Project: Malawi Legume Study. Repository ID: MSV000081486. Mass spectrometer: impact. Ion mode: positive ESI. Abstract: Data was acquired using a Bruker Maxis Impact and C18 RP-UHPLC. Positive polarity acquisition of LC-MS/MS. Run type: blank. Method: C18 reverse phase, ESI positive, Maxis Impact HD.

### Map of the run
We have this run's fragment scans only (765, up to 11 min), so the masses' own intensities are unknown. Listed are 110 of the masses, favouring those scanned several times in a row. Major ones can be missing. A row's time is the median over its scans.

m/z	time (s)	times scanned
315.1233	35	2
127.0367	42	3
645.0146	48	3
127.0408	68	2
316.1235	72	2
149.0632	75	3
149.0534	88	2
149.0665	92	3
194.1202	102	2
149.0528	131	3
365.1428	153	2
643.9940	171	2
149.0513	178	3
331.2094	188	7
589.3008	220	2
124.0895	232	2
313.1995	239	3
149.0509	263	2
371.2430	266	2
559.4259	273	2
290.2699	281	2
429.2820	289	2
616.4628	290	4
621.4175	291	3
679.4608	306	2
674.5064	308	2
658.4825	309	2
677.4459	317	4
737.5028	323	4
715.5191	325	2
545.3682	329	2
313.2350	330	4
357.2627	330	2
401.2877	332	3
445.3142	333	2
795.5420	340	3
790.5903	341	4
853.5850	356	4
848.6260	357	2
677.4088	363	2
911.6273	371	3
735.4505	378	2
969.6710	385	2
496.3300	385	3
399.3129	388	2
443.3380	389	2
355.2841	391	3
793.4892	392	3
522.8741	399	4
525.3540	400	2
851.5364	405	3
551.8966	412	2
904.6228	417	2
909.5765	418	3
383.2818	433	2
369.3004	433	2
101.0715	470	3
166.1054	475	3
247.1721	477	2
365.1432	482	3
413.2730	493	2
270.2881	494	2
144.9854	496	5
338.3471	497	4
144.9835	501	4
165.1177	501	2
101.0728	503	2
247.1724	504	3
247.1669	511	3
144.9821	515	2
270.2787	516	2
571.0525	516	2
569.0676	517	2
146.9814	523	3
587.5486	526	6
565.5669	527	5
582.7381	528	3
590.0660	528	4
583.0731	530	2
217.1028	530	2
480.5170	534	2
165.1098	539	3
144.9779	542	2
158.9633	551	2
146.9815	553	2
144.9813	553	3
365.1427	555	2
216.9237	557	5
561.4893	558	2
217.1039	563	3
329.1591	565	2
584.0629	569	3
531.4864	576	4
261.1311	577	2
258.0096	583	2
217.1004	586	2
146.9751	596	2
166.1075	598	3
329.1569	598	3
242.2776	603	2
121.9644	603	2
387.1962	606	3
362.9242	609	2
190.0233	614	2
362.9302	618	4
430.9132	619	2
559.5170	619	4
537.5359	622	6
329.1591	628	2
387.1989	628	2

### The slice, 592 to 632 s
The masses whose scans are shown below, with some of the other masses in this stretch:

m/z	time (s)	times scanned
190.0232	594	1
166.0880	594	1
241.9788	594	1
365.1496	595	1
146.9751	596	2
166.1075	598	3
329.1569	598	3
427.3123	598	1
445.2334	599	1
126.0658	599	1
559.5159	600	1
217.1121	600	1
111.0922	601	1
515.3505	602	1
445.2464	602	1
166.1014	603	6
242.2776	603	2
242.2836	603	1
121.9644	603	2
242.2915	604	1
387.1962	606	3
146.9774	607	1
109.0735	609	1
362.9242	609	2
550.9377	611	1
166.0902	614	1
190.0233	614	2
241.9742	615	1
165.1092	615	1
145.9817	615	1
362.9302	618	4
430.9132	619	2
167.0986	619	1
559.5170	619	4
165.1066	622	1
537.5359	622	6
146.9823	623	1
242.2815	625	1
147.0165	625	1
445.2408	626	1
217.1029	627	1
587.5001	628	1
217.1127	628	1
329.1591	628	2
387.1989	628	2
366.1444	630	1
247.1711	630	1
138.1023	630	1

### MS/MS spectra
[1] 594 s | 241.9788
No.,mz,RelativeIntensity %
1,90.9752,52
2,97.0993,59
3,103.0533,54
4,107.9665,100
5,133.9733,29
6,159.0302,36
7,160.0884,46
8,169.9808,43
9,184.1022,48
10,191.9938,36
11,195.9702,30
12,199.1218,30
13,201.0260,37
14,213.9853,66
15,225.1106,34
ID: Best ion formula, uncertain: C10H6Cl2NO2+. This scan alone may not settle the call.

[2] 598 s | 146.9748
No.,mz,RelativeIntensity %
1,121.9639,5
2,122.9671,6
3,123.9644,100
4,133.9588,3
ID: Likely inorganic or metal-containing ion. Estimated probability 0.80.

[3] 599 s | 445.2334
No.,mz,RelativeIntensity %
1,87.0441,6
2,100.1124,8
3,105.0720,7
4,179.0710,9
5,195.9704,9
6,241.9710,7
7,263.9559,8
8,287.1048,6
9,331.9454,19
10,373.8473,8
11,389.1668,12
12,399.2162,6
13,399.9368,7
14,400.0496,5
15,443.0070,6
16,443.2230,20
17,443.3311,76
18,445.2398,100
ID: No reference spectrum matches. No formula scored well. Small ions: 100.1124 C6H14N+, 87.0441 C4H7O2+.

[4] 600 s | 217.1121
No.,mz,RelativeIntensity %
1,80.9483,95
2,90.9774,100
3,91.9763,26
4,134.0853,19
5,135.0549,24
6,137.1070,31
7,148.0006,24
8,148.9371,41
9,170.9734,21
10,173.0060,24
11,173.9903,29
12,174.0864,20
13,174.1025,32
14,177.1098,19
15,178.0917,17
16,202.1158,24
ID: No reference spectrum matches. No formula scored well. Small ions: 137.1070 C8H13N2+.

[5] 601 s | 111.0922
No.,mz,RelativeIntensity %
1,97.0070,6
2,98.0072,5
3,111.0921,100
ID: Composition C6H11N2+; not identified further.

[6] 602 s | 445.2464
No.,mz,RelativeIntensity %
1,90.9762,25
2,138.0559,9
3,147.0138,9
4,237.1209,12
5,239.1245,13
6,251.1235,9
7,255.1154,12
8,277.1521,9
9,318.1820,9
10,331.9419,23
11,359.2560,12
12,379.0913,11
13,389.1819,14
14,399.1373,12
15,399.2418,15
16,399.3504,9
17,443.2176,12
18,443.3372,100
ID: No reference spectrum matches. No formula scored well. Neutral losses: CH2O2 to 399.2418, C4H8 to 389.1819. Small ions: 138.0559 C7H8NO2+.

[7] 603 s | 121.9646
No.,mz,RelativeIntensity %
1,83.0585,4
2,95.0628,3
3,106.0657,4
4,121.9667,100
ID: Likely inorganic or metal-containing ion. This scan alone may not settle the call. Estimated probability 0.60.

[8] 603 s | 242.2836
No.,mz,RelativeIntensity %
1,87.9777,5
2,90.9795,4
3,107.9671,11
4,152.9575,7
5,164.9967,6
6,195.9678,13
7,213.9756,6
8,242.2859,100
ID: Best ion formula, uncertain: C16H36N+.

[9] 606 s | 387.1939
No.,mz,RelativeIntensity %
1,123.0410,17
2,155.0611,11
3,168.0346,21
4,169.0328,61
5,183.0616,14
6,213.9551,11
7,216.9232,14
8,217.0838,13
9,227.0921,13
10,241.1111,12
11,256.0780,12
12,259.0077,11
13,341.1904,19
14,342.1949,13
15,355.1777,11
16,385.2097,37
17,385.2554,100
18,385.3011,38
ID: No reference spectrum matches. No formula scored well. Neutral losses: CH2O2 to 341.1904.

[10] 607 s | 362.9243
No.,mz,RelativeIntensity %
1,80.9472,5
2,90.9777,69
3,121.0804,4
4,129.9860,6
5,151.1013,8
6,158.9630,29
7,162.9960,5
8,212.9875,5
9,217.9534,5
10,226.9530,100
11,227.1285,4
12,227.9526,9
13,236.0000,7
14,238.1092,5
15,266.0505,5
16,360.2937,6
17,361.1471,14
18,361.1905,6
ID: Likely salt cluster ion. Estimated probability 0.80.

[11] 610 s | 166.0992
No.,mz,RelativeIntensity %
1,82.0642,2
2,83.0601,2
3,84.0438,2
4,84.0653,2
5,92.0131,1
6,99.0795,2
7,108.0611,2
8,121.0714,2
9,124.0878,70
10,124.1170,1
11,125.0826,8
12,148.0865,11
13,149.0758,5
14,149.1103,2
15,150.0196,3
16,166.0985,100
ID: C8H12N3O+; most likely C8H11N3O as [M+H]+. No structure assigned. Estimated probability 0.82.
Candidates for C8H11N3O [M+H]+, with the chance of each:
N-(2,4-diaminophenyl)acetamide, CC(=O)Nc1ccc(N)cc1N 0.06
CC(=O)Nc1ccc(C)c(N)n1 (in silico) 0.05
CC(=O)Nc1nc(N)ccc1C (in silico) 0.04
CC(=O)Nc1cc(C)cc(N)n1 (in silico) 0.04
something else 0.81
Annotated peaks:
124.0878 C6H10N3+ loss of C2H2O
148.0865 C8H10N3+ loss of H2O
166.0985 C8H12N3O+ (precursor)

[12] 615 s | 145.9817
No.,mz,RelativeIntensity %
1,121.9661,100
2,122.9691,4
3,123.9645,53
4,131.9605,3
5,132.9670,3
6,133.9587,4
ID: Likely inorganic or metal-containing ion. Estimated probability 0.80.

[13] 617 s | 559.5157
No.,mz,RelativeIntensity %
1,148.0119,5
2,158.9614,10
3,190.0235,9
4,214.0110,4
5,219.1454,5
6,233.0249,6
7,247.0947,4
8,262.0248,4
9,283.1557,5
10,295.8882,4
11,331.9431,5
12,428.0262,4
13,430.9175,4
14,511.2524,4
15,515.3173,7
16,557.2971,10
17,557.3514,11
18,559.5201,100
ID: Best ion formula, uncertain: C34H68N2NaO2+. Another ion of the same compound would help confirm this.

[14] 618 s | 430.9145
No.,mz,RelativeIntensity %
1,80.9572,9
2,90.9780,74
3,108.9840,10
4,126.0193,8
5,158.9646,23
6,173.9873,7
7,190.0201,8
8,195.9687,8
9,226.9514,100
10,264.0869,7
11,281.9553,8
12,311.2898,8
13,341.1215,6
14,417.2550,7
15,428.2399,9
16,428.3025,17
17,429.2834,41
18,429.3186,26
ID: Likely salt cluster ion. This scan alone may not settle the call. Estimated probability 0.54.

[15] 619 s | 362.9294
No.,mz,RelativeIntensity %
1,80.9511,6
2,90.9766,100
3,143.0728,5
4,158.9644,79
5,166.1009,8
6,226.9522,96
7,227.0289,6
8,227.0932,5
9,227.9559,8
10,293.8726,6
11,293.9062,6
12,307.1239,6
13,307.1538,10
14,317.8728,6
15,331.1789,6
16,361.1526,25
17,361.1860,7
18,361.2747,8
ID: Likely salt cluster ion. Estimated probability 0.80.

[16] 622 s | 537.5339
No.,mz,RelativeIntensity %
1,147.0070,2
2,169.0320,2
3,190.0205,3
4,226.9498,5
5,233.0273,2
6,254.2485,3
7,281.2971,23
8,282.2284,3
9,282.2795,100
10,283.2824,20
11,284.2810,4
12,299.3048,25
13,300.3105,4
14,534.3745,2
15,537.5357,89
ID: Tentatively N-[2-(hexadecanoylamino)ethyl]hexadecanamide, CCCCCCCCCCCCCCCC(=O)NCCNC(=O)CCCCCCCCCCCCCCC or a related isomer (C34H68N2O2, [M+H]+). Estimated probability 0.65. Likely class: Fatty Acyls.
Annotated peaks:
281.2971 C18H37N2+
282.2795 C18H36NO+
299.3048 C18H39N2O+
537.5357 C34H69N2O2+ (precursor)

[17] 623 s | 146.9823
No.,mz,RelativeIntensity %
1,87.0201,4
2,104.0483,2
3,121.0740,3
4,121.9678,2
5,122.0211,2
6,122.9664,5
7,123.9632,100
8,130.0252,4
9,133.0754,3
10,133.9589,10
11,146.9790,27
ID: Likely inorganic or metal-containing ion. Estimated probability 0.80.

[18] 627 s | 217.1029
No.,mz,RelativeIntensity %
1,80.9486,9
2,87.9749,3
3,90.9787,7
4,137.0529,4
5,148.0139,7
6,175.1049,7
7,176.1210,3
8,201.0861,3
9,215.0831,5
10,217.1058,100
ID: Likely inorganic or metal-containing ion. This scan alone may not settle the call. Estimated probability 0.60.

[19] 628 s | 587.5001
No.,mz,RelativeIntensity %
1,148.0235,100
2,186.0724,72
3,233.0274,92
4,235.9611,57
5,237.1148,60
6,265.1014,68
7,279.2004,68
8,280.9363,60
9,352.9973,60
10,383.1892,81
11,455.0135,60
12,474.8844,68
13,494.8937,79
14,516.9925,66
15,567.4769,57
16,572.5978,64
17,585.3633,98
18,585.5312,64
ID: Best ion formula, uncertain: C36H68NaO4+. Another ion of the same compound would help confirm this.

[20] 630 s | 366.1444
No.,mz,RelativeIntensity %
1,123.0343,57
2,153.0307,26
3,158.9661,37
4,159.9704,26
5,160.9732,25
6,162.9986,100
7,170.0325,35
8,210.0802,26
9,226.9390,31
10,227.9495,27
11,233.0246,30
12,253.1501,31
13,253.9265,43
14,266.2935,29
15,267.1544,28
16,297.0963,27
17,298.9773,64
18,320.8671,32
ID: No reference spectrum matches. No formula scored well.

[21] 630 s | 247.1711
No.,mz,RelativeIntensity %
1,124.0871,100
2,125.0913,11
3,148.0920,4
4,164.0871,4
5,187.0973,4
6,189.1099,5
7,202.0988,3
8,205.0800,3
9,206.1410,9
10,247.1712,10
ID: The ion at 124.0871 would be the monomer if this is a proton-bound dimer. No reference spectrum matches. Formula candidates: C16H23O2+, score 0.31.

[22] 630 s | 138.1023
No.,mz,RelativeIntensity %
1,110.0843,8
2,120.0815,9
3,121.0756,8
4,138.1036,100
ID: C7H12N3+; most likely C7H11N3 as [M+H]+. No structure assigned. Estimated probability 0.93.
Candidates for C7H11N3 [M+H]+, with the chance of each:
3-(2-iminoethylidene)penta-1,4-diene-1,5-diamine, N=CC=C(C=CN)C=CN 0.04
4-iminocyclohexene-1-carboximidamide, N=C1CC=C(C(=N)N)CC1 0.03
4,5,6,7-tetrahydro-1H-indazol-5-amine, NC1CCc2[nH]ncc2C1 0.03
something else 0.90
Annotated peaks:
121.0756 C7H9N2+ loss of NH3
138.1036 C7H12N3+ (precursor)

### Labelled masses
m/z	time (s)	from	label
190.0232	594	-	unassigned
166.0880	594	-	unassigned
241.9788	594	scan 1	tentatively C10H6Cl2NO2+
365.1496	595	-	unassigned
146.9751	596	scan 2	probably an inorganic or metal-containing ion
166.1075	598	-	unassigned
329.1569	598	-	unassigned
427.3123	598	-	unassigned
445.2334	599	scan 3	unassigned
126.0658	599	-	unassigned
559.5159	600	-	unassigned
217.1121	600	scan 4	unassigned
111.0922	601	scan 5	probably C6H11N2+
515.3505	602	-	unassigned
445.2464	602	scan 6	unassigned
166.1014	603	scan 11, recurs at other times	probably C8H11N3O [M+H]+ (perhaps background, or a peak's tail)
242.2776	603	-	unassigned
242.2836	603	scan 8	tentatively C16H36N+
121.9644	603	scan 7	probably an inorganic or metal-containing ion
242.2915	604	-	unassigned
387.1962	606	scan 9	unassigned
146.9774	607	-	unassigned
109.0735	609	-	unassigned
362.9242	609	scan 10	probably a salt cluster ion
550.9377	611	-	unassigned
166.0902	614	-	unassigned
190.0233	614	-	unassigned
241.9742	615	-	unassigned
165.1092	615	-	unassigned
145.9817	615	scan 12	probably an inorganic or metal-containing ion
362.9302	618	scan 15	probably a salt cluster ion
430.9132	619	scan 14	probably a salt cluster ion
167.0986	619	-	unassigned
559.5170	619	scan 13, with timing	probably [M+Na]+ of the molecule that gives 537.5359 (tentatively N-[2-(hexadecanoylamino)ethyl]hexadecanamide or an isomer), usually a lab contaminant
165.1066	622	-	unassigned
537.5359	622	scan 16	tentatively N-[2-(hexadecanoylamino)ethyl]hexadecanamide or an isomer, C34H68N2O2 [M+H]+, usually a lab contaminant
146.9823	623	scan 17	probably an inorganic or metal-containing ion
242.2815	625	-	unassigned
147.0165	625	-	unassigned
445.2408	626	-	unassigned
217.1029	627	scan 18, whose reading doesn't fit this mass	unassigned
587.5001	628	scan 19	tentatively C36H68NaO4+
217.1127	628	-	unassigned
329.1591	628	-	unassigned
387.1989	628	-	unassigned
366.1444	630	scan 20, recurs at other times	unassigned (perhaps background, or a peak's tail)
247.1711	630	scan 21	unassigned
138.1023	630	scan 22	probably C7H11N3 [M+H]+

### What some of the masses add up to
- At 622 s, 2 masses probably come from one molecule, tentatively N-[2-(hexadecanoylamino)ethyl]hexadecanamide or an isomer (C34H68N2O2), usually a lab contaminant: 537.5359 [M+H]+ and 559.5170 [M+Na]+.